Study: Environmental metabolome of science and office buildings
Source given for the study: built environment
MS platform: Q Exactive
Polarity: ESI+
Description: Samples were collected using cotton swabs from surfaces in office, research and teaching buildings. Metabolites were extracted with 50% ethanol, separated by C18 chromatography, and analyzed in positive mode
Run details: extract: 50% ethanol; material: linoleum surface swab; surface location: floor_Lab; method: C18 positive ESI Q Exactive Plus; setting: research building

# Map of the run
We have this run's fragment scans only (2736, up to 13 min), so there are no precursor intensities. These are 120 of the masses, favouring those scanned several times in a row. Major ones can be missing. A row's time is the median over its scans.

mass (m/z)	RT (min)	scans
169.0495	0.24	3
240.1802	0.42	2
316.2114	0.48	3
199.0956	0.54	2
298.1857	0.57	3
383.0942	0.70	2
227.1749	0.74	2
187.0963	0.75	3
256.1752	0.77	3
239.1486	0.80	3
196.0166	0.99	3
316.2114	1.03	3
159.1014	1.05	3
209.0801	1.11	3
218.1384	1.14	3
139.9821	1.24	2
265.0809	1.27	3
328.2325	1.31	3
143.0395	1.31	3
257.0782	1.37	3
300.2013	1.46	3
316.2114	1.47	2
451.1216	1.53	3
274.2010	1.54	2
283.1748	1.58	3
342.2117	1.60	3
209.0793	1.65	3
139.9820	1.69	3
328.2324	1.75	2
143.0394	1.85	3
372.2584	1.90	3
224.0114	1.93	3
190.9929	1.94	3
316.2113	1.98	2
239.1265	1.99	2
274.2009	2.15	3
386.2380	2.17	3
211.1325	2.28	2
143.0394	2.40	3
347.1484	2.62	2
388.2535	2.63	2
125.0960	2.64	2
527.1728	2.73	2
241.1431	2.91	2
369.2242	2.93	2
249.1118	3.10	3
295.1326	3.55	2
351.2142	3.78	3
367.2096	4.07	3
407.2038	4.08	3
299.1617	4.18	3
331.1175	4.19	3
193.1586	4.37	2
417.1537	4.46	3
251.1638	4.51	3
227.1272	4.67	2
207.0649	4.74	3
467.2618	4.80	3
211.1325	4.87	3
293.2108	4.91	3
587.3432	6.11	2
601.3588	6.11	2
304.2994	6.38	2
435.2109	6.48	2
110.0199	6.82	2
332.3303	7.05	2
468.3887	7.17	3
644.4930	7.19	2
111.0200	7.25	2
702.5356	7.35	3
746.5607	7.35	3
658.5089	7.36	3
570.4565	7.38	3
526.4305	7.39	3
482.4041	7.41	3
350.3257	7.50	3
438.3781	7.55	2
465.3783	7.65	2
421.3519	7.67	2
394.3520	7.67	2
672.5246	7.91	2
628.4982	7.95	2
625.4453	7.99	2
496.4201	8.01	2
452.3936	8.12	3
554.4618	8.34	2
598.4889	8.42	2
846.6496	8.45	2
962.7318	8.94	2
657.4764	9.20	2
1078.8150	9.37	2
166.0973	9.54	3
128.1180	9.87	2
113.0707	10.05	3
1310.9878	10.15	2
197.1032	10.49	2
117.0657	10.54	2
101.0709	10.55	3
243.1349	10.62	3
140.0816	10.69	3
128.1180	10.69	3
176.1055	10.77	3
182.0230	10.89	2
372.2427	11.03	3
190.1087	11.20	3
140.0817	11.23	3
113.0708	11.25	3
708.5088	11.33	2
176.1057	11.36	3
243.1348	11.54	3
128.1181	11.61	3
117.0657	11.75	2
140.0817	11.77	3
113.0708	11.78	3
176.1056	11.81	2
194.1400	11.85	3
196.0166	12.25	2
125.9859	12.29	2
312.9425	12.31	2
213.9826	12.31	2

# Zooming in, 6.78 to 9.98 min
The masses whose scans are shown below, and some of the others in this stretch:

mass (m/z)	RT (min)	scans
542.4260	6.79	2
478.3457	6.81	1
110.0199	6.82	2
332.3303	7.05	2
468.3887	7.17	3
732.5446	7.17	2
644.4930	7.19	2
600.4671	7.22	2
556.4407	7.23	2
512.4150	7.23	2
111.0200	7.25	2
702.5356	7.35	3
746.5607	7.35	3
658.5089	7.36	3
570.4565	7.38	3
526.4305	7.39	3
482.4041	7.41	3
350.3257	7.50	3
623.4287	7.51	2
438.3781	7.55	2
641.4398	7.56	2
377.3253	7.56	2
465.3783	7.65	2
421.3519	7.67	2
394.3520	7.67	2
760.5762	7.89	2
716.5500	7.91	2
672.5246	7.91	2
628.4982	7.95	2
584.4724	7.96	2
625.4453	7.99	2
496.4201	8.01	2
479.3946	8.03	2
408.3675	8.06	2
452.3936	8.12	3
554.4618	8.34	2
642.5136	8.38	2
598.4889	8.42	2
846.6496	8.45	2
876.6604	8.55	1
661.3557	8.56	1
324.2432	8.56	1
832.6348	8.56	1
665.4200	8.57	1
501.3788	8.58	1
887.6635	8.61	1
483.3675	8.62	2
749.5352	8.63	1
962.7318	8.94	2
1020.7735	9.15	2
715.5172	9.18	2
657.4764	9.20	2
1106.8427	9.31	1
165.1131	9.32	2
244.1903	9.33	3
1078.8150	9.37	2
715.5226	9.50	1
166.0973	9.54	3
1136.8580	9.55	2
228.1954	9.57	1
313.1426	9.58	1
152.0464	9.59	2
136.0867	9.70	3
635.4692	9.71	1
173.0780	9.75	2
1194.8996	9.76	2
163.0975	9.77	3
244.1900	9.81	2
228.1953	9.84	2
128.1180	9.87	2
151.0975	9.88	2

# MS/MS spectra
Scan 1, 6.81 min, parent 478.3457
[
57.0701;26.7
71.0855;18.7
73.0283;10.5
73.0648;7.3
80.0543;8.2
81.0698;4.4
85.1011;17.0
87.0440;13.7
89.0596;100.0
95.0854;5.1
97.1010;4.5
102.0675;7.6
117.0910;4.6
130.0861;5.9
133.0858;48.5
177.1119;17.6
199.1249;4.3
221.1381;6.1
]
Low-mass fragments fit 133.0858 C6H13O3+, 130.0861 C6H12NO2+, 95.0854 C7H11+, 89.0596 C4H9O2+, 87.0440 C4H7O2+, 85.1011 C6H13+, 73.0648 C4H9O+, 73.0283 C3H5O2+, 71.0855 C5H11+, 57.0701 C4H9+. Possible markers: 133.0858 (polyethylene glycol unit), 89.0596 (polyethylene glycol unit).

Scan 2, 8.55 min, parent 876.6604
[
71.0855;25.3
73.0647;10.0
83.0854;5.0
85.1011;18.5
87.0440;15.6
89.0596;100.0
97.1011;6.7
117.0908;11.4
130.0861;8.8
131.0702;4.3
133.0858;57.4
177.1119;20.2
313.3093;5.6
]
Tentatively CCCCCCCCCCCCCCCCOCCOCCOCCOCCOCCOCCOCCOCCOCCOCCOCCOCCOCCOCCO or a related isomer (C44H90O15, [M+NH4]+). (p = 0.52). Likely class: Organooxygen compounds.
Peak formulas, by exact mass:
71.0855 C5H11+
73.0647 C4H9O+
83.0854 C6H11+
85.1011 C6H13+
87.0440 C4H7O2+
89.0596 C4H9O2+
97.1011 C7H13+
117.0908 C6H13O2+
131.0702 C6H11O3+
133.0858 C6H13O3+
177.1119 C8H17O4+
313.3093 C20H41O2+
Structure candidates for C44H90O15 [M+NH4]+, most likely first:
CCCCCCCCCCCCCCCCOCCOCCOCCOCCOCCOCCOCCOCCOCCOCCOCCOCCOCCOCCO (0.43)
other (0.57)

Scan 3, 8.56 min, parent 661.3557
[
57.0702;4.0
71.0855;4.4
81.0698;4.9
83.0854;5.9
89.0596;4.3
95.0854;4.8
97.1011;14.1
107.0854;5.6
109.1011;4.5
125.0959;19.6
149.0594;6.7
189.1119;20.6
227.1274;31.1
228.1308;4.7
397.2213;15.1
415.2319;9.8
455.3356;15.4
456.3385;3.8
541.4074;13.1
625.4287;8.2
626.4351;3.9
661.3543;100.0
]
Low-mass fragments fit 125.0959 C8H13O+, 109.1011 C8H13+, 107.0854 C8H11+, 97.1011 C7H13+, 95.0854 C7H11+, 89.0596 C4H9O2+, 83.0854 C6H11+, 81.0698 C6H9+, 71.0855 C5H11+, 57.0702 C4H9+. Candidate ion formulas, none certain: C36H53O11+, score 0.14.

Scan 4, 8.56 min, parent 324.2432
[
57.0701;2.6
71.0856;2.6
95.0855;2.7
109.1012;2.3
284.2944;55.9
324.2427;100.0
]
Tentative composition C21H30N3+.

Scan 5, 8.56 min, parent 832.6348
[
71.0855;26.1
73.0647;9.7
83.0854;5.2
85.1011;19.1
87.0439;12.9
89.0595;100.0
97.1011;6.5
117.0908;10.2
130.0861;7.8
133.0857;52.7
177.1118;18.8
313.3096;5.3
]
Tentatively CCCCCCCCCCCCCCCCOCCOCCOCCOCCOCCOCCOCCOCCOCCOCCOCCOCCOCCO or a related isomer (C42H86O14, [M+NH4]+). (p = 0.56). Likely class: Organooxygen compounds.
Peak formulas, by exact mass:
71.0855 C5H11+
73.0647 C4H9O+
83.0854 C6H11+
85.1011 C6H13+
87.0439 C4H7O2+
89.0595 C4H9O2+
97.1011 C7H13+
117.0908 C6H13O2+
133.0857 C6H13O3+
177.1118 C8H17O4+
313.3096 C20H41O2+

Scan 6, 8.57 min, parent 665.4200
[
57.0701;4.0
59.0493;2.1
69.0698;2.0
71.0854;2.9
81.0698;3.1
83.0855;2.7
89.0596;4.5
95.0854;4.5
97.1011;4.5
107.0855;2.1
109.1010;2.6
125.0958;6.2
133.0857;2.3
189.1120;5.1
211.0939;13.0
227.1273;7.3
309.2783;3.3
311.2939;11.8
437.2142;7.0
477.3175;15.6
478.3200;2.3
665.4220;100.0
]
Tentative composition C35H62NaO10+.
Peak formulas, by exact mass:
57.0701 C4H9+
59.0493 C3H7O+
69.0698 C5H9+
71.0854 C5H11+
81.0698 C6H9+
83.0855 C6H11+
95.0854 C7H11+
97.1011 C7H13+
107.0855 C8H11+
109.1010 C8H13+
125.0958 C8H13O+
189.1120 C9H17O4+
211.0939 C9H16NaO4+
227.1273 C12H19O4+
309.2783 C20H37O2+
311.2939 C20H39O2+
437.2142 C21H34NaO8+
477.3175 C26H46NaO6+
665.4220 C35H62NaO10+ precursor

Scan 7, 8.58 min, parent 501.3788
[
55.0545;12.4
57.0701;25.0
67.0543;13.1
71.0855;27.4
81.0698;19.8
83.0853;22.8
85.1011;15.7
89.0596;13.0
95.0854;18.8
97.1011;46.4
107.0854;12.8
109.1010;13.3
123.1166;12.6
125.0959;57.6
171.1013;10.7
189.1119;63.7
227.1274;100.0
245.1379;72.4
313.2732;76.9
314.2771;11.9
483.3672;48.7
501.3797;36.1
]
Tentative composition C28H53O7+.
Peak formulas, by exact mass:
55.0545 C4H7+
57.0701 C4H9+
67.0543 C5H7+
71.0855 C5H11+
81.0698 C6H9+
83.0853 C6H11+
85.1011 C6H13+
95.0854 C7H11+
97.1011 C7H13+
107.0854 C8H11+
109.1010 C8H13+
123.1166 C9H15+
125.0959 C8H13O+
171.1013 C9H15O3+
189.1119 C9H17O4+
227.1274 C12H19O4+
245.1379 C12H21O5+
313.2732 C19H37O3+
483.3672 C28H51O6+ loss of H2O
501.3797 C28H53O7+ precursor

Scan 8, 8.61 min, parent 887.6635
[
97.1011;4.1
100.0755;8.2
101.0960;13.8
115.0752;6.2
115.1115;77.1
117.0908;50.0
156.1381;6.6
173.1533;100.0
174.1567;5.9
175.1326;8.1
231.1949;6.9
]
Tentative composition C46H95O15+. This ion alone may not settle the call. (p = 0.60).
Peak formulas, by exact mass:
97.1011 C7H13+
101.0960 C6H13O+
115.0752 C6H11O2+
115.1115 C7H15O+
117.0908 C6H13O2+
173.1533 C10H21O2+
175.1326 C9H19O3+
231.1949 C13H27O3+

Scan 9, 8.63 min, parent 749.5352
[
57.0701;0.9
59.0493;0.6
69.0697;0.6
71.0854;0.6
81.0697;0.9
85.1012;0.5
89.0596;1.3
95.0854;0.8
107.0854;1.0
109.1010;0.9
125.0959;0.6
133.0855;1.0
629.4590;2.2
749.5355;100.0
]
Tentatively CCCCCCCCCCCCCCCCOCCOCCOCCOCCOCCOCCOCCOCCOCCOCCOCCO or a related isomer (C38H78O12, [M+Na]+). This ion alone may not settle the call. (p = 0.50).
Peak formulas, by exact mass:
57.0701 C4H9+
59.0493 C3H7O+
69.0697 C5H9+
71.0854 C5H11+
81.0697 C6H9+
85.1012 C6H13+
89.0596 C4H9O2+
95.0854 C7H11+
107.0854 C8H11+
109.1010 C8H13+
125.0959 C8H13O+
133.0855 C6H13O3+
629.4590 C33H66NaO9+
749.5355 C38H78NaO12+ precursor

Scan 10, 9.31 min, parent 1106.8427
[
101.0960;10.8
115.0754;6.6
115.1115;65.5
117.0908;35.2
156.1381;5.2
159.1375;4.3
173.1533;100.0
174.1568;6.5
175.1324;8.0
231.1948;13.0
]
Low-mass fragments fit 173.1533 C10H21O2+, 156.1381 C9H18NO+, 117.0908 C6H13O2+, 115.1115 C7H15O+, 115.0754 C6H11O2+, 101.0960 C6H13O+.

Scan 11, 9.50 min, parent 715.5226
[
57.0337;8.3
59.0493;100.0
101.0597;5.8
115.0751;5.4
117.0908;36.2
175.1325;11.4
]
PPG (12), CC(O)COC(C)COC(C)COC(C)COC(C)COC(C)COC(C)COC(C)COC(C)COC(C)COC(C)COC(C)CO or a close isomer (C36H74O13, [M+H]+). (p = 0.90). Likely class: Organooxygen compounds.
Peak formulas, by exact mass:
57.0337 C3H5O+
59.0493 C3H7O+
101.0597 C5H9O2+
115.0751 C6H11O2+
117.0908 C6H13O2+
175.1325 C9H19O3+
Structure candidates for C36H74O13 [M+H]+, most likely first:
PPG (12), CC(O)COC(C)COC(C)COC(C)COC(C)COC(C)COC(C)COC(C)COC(C)COC(C)COC(C)COC(C)CO (0.44)
other (0.56)

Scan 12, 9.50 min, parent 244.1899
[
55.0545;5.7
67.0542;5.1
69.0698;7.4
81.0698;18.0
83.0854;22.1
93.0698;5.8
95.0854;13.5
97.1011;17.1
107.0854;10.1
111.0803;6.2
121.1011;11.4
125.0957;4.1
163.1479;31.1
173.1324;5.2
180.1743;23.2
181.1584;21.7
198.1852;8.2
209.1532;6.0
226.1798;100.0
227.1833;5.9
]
C13H26NO3+; most likely C13H25NO3 as [M+H]+. No structure assigned. (p = 0.97). Likely class: Fatty Acyls.
Peak formulas, by exact mass:
55.0545 C4H7+
67.0542 C5H7+
69.0698 C5H9+
81.0698 C6H9+
83.0854 C6H11+
93.0698 C7H9+
95.0854 C7H11+
97.1011 C7H13+
107.0854 C8H11+
111.0803 C7H11O+
121.1011 C9H13+
125.0957 C8H13O+
163.1479 C12H19+
173.1324 C13H17+
180.1743 C12H22N+ loss of CH2O2 + H2O
181.1584 C12H21O+ loss of CH5NO2
198.1852 C12H24NO+ loss of CH2O2
209.1532 C13H21O2+ loss of H2O + NH3
226.1798 C13H24NO2+ loss of H2O
Structure candidates for C13H25NO3 [M+H]+, most likely first:
13-amino-13-oxotridecanoic acid, NC(=O)CCCCCCCCCCCC(=O)O (in silico) (0.21)
other (0.79)

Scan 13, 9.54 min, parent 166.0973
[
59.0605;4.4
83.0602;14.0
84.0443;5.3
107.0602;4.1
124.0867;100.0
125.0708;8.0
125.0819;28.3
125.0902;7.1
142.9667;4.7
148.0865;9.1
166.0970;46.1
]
C8H12N3O+; most likely C8H11N3O as [M+H]+. No structure assigned. (p = 0.90).
Peak formulas, by exact mass:
59.0605 C2H7N2+
83.0602 C4H7N2+ loss of C4H5NO
84.0443 C4H6NO+ loss of C4H6N2
107.0602 C6H7N2+ loss of C2H5NO
124.0867 C6H10N3+ loss of C2H2O
125.0708 C6H9N2O+ loss of C2H3N
148.0865 C8H10N3+ loss of H2O
166.0970 C8H12N3O+ precursor
Structure candidates for C8H11N3O [M+H]+, most likely first:
N-(2,5-dimethylpyrimidin-4-yl)acetamide, CC(=O)Nc1nc(C)ncc1C (in silico) (0.09)
CC(=O)Nc1cnc(C)nc1C (in silico) (0.04)
CC(=O)Nc1nc(C)cnc1C (in silico) (0.04)
other (0.83)

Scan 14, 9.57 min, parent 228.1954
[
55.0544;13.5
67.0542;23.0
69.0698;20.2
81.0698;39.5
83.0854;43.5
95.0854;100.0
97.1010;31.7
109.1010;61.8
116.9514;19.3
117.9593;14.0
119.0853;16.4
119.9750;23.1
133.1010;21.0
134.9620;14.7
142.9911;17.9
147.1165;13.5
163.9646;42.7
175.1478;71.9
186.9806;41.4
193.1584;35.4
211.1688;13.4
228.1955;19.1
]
The ion is C13H26NO2+. (p = 1.00). Likely class: Fatty Acyls.
Peak formulas, by exact mass:
55.0544 C4H7+
67.0542 C5H7+
69.0698 C5H9+
81.0698 C6H9+
83.0854 C6H11+
95.0854 C7H11+
97.1010 C7H13+
109.1010 C8H13+
119.0853 C9H11+
133.1010 C10H13+
147.1165 C11H15+
175.1478 C13H19+ loss of 2 H2O + NH3
193.1584 C13H21O+ loss of H2O + NH3
211.1688 C13H23O2+ loss of NH3
228.1955 C13H26NO2+ precursor

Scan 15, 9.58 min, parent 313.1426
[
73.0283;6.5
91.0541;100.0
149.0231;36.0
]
The ion is C19H21O4+. (p = 1.00). Likely class: Benzene and substituted derivatives.
Peak formulas, by exact mass:
73.0283 C3H5O2+
91.0541 C7H7+
149.0231 C8H5O3+

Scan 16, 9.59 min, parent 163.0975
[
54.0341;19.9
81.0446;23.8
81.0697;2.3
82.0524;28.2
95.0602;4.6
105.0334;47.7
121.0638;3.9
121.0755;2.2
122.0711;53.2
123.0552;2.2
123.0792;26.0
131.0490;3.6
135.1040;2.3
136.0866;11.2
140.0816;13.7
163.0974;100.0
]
The ion is C8H11N4+. (p = 1.00).
Peak formulas, by exact mass:
54.0341 C3H4N+
81.0446 C4H5N2+ loss of C4H6N2
81.0697 C6H9+ loss of C2H2N4
95.0602 C5H7N2+ loss of C3H4N2
121.0755 C7H9N2+ loss of CH2N2
122.0711 C6H8N3+ loss of C2H3N
123.0792 C6H9N3+•
136.0866 C7H10N3+ loss of HCN
163.0974 C8H11N4+ precursor

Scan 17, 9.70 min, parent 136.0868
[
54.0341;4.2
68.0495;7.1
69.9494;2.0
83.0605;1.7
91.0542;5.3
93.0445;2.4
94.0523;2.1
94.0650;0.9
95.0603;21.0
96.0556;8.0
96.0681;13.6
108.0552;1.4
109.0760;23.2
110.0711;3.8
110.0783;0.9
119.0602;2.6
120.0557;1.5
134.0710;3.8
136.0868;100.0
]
The ion is C7H10N3+. (p = 1.00).
Peak formulas, by exact mass:
54.0341 C3H4N+ loss of C4H6N2
68.0495 C4H6N+ loss of C3H4N2
83.0605 C4H7N2+ loss of C3H3N
93.0445 C5H5N2+ loss of C2H5N
94.0650 C6H8N+ loss of CH2N2
95.0603 C5H7N2+ loss of C2H3N
96.0556 C4H6N3+ loss of C3H4
108.0552 C5H6N3+ loss of C2H4
109.0760 C6H9N2+ loss of HCN
110.0711 C5H8N3+ loss of C2H2
119.0602 C7H7N2+ loss of NH3
120.0557 C6H6N3+ loss of CH4
136.0868 C7H10N3+ precursor

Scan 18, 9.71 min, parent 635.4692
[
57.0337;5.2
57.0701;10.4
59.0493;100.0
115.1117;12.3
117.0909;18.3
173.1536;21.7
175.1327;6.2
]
Low-mass fragments fit 173.1536 C10H21O2+, 117.0909 C6H13O2+, 115.1117 C7H15O+, 59.0493 C3H7O+, 57.0701 C4H9+, 57.0337 C3H5O+. Candidate ion formulas, none certain: C38H67O5S+, score 0.11.

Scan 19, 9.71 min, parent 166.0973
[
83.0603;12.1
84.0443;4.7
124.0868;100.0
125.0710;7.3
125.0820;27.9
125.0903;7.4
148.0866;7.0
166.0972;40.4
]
C8H12N3O+; most likely C8H11N3O as [M+H]+. No structure assigned. (p = 0.90).
Peak formulas, by exact mass:
83.0603 C4H7N2+ loss of C4H5NO
84.0443 C4H6NO+ loss of C4H6N2
124.0868 C6H10N3+ loss of C2H2O
125.0710 C6H9N2O+ loss of C2H3N
148.0866 C8H10N3+ loss of H2O
166.0972 C8H12N3O+ precursor
Structure candidates for C8H11N3O [M+H]+, most likely first:
N-(2,5-dimethylpyrimidin-4-yl)acetamide, CC(=O)Nc1nc(C)ncc1C (in silico) (0.09)
CC(=O)Nc1cnc(C)nc1C (in silico) (0.04)
CC(=O)Nc1nc(C)cnc1C (in silico) (0.04)
other (0.83)

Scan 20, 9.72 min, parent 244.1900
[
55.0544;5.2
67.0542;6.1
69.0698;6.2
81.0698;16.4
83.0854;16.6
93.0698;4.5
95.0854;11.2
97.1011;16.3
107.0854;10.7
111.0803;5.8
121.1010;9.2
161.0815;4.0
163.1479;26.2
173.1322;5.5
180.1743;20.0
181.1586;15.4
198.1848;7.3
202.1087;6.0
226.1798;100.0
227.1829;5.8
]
C13H26NO3+; most likely C13H25NO3 as [M+H]+. No structure assigned. (p = 0.97). Likely class: Fatty Acyls.
Peak formulas, by exact mass:
55.0544 C4H7+
67.0542 C5H7+
69.0698 C5H9+
81.0698 C6H9+
83.0854 C6H11+
93.0698 C7H9+
95.0854 C7H11+
97.1011 C7H13+
107.0854 C8H11+
111.0803 C7H11O+
121.1010 C9H13+
163.1479 C12H19+
173.1322 C13H17+
180.1743 C12H22N+ loss of CH2O2 + H2O
181.1586 C12H21O+ loss of CH5NO2
198.1848 C12H24NO+ loss of CH2O2
226.1798 C13H24NO2+ loss of H2O
Structure candidates for C13H25NO3 [M+H]+, most likely first:
13-amino-13-oxotridecanoic acid, NC(=O)CCCCCCCCCCCC(=O)O (in silico) (0.21)
other (0.79)

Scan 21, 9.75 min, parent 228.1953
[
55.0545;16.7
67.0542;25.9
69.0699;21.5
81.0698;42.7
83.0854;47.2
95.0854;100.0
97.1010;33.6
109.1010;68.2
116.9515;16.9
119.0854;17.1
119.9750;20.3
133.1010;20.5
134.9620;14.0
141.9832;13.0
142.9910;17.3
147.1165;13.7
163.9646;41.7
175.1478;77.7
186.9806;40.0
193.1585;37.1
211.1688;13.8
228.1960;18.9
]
The ion is C13H26NO2+. (p = 1.00). Likely class: Fatty Acyls.
Peak formulas, by exact mass:
55.0545 C4H7+
67.0542 C5H7+
69.0699 C5H9+
81.0698 C6H9+
83.0854 C6H11+
95.0854 C7H11+
97.1010 C7H13+
109.1010 C8H13+
119.0854 C9H11+
133.1010 C10H13+
147.1165 C11H15+
175.1478 C13H19+ loss of 2 H2O + NH3
193.1585 C13H21O+ loss of H2O + NH3
211.1688 C13H23O2+ loss of NH3
228.1960 C13H26NO2+ precursor

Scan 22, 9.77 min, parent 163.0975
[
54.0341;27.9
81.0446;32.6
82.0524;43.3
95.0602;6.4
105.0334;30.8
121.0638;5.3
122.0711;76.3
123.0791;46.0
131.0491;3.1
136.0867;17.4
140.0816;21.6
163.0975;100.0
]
The ion is C8H11N4+. (p = 1.00).
Peak formulas, by exact mass:
54.0341 C3H4N+
81.0446 C4H5N2+ loss of C4H6N2
95.0602 C5H7N2+ loss of C3H4N2
122.0711 C6H8N3+ loss of C2H3N
123.0791 C6H9N3+•
136.0867 C7H10N3+ loss of HCN
163.0975 C8H11N4+ precursor

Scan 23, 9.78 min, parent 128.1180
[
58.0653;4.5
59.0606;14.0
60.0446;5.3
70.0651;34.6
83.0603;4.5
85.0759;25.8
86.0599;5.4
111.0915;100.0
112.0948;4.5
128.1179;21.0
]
The ion is C6H14N3+. (p = 1.00).
Peak formulas, by exact mass:
58.0653 C3H8N+ loss of C3H6N2
59.0606 C2H7N2+ loss of C4H7N
70.0651 C4H8N+ loss of C2H6N2
83.0603 C4H7N2+ loss of C2H7N
85.0759 C4H9N2+ loss of C2H5N
111.0915 C6H11N2+ loss of NH3
128.1179 C6H14N3+ precursor
Structure candidates for C6H13N3 [M+H]+, most likely first:
2-(2-methyl-4,5-dihydroimidazol-1-yl)ethanamine, CC1=NCCN1CCN (0.10)
other (0.90)

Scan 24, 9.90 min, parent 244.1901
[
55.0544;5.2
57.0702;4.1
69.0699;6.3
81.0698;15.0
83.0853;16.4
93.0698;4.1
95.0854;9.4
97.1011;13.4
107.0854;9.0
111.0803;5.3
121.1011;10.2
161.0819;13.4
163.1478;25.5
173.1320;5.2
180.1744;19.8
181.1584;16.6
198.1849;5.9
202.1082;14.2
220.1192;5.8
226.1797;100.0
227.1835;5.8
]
C13H26NO3+; most likely C13H25NO3 as [M+H]+. No structure assigned. (p = 0.96). Likely class: Fatty Acyls.
Peak formulas, by exact mass:
55.0544 C4H7+
57.0702 C4H9+
69.0699 C5H9+
81.0698 C6H9+
83.0853 C6H11+
93.0698 C7H9+
95.0854 C7H11+
97.1011 C7H13+
107.0854 C8H11+
111.0803 C7H11O+
121.1011 C9H13+
163.1478 C12H19+
173.1320 C13H17+
180.1744 C12H22N+ loss of CH2O2 + H2O
181.1584 C12H21O+ loss of CH5NO2
198.1849 C12H24NO+ loss of CH2O2
226.1797 C13H24NO2+ loss of H2O
Structure candidates for C13H25NO3 [M+H]+, most likely first:
13-amino-13-oxotridecanoic acid, NC(=O)CCCCCCCCCCCC(=O)O (in silico) (0.21)
other (0.79)

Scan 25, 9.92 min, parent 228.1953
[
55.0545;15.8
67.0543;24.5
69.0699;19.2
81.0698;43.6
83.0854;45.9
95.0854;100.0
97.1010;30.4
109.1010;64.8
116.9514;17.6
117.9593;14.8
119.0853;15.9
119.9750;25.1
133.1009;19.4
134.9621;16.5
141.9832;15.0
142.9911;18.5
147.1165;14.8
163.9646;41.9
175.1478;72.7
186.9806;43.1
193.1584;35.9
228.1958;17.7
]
The ion is C13H26NO2+. (p = 1.00).
Peak formulas, by exact mass:
55.0545 C4H7+
67.0543 C5H7+
69.0699 C5H9+
81.0698 C6H9+
83.0854 C6H11+
95.0854 C7H11+
97.1010 C7H13+
109.1010 C8H13+
119.0853 C9H11+
133.1009 C10H13+
147.1165 C11H15+
175.1478 C13H19+ loss of 2 H2O + NH3
193.1584 C13H21O+ loss of H2O + NH3
228.1958 C13H26NO2+ precursor

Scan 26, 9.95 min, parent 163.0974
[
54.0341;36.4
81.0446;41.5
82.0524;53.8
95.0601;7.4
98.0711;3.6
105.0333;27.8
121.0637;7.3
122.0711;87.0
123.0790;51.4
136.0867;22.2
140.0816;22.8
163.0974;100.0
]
The ion is C8H11N4+. (p = 1.00).
Peak formulas, by exact mass:
54.0341 C3H4N+
81.0446 C4H5N2+ loss of C4H6N2
95.0601 C5H7N2+ loss of C3H4N2
98.0711 C4H8N3+ loss of C4H3N
122.0711 C6H8N3+ loss of C2H3N
123.0790 C6H9N3+•
136.0867 C7H10N3+ loss of HCN
163.0974 C8H11N4+ precursor

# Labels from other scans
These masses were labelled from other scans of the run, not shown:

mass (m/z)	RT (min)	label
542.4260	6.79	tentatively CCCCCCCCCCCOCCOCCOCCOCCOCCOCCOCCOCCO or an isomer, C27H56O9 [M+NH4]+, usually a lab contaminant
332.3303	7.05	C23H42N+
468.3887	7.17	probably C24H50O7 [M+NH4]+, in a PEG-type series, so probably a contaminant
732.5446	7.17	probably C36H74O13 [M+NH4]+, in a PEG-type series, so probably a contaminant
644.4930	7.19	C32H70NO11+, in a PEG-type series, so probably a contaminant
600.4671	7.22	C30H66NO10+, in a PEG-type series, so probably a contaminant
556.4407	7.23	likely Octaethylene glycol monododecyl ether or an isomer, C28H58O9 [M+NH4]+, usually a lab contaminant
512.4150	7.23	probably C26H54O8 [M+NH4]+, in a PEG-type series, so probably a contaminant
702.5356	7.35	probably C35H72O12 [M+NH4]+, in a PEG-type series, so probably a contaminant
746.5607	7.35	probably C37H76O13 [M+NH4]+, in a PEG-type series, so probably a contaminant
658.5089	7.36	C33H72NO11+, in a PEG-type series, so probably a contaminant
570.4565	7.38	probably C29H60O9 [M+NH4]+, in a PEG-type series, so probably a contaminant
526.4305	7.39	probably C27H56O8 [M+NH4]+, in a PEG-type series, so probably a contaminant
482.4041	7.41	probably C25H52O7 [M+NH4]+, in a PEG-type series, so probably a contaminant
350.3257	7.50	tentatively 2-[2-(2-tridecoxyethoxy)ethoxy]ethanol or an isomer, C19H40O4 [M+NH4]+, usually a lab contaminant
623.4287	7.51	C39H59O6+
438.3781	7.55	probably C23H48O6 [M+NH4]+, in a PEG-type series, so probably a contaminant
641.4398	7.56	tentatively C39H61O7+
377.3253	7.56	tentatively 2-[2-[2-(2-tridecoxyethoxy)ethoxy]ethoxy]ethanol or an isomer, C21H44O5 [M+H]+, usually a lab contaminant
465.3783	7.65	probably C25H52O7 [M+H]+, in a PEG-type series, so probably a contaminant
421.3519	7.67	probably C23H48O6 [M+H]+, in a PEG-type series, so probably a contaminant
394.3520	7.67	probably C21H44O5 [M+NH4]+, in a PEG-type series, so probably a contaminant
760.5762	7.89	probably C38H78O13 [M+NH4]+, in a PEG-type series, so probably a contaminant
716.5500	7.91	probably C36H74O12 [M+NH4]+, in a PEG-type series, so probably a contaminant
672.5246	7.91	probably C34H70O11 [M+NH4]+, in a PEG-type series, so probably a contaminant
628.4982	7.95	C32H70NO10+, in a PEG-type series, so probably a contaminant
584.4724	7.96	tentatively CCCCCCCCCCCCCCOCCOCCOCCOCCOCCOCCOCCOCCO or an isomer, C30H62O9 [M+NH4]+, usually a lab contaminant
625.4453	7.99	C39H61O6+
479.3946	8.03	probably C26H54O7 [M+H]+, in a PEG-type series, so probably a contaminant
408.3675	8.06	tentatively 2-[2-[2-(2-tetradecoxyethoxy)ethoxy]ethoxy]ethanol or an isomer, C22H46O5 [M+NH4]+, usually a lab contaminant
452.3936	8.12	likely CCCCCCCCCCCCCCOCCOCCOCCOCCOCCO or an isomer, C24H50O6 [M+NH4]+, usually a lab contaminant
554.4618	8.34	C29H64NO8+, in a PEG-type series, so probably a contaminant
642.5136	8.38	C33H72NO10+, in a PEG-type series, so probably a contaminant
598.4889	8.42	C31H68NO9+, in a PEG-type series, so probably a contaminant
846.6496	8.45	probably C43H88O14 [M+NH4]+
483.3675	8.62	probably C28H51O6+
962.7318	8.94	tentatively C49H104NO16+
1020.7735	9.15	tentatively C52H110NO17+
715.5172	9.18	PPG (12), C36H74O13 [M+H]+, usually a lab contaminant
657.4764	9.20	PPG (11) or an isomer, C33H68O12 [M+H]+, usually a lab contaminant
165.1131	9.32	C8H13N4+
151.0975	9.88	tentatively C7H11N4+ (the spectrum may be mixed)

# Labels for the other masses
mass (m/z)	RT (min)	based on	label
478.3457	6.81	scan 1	not assigned
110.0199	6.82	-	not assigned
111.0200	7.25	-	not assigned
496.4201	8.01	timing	probably [M+NH4]+ of the molecule that gives 479.3946 (C26H54O7), in a PEG-type series, so probably a contaminant
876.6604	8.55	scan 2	tentatively CCCCCCCCCCCCCCCCOCCOCCOCCOCCOCCOCCOCCOCCOCCOCCOCCOCCOCCOCCO or an isomer, C44H90O15 [M+NH4]+, usually a lab contaminant
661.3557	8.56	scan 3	not assigned
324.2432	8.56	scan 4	tentatively C21H30N3+
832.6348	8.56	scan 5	tentatively CCCCCCCCCCCCCCCCOCCOCCOCCOCCOCCOCCOCCOCCOCCOCCOCCOCCOCCO or an isomer, C42H86O14 [M+NH4]+, usually a lab contaminant
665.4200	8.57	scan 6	tentatively C35H62NaO10+
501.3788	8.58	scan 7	tentatively C28H53O7+
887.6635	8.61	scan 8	tentatively C46H95O15+
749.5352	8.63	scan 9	tentatively CCCCCCCCCCCCCCCCOCCOCCOCCOCCOCCOCCOCCOCCOCCOCCOCCO or an isomer, C38H78O12 [M+Na]+, usually a lab contaminant
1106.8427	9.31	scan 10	not assigned
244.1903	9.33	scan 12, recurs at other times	probably C13H25NO3 [M+H]+ (perhaps background, or a peak's tail)
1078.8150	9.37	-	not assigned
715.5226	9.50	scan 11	PPG (12) or an isomer, C36H74O13 [M+H]+, usually a lab contaminant
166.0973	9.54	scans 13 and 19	probably C8H11N3O [M+H]+
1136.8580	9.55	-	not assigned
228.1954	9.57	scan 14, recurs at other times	C13H26NO2+ (perhaps background, or a peak's tail)
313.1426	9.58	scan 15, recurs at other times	C19H21O4+ (perhaps background, or a peak's tail)
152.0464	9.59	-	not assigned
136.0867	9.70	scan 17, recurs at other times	C7H10N3+ (perhaps background, or a peak's tail)
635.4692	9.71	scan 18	not assigned
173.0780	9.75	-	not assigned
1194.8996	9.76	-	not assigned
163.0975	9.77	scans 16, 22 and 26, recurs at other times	C8H11N4+ (perhaps background, or a peak's tail)
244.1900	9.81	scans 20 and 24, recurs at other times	probably C13H25NO3 [M+H]+ (perhaps background, or a peak's tail)
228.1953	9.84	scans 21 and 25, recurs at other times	C13H26NO2+ (perhaps background, or a peak's tail)
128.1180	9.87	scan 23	C6H14N3+

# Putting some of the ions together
- At 8.03 min, 2 masses probably come from one molecule, C26H54O7, in a PEG-type series, so probably a contaminant: 479.3946 [M+H]+ and 496.4201 [M+NH4]+.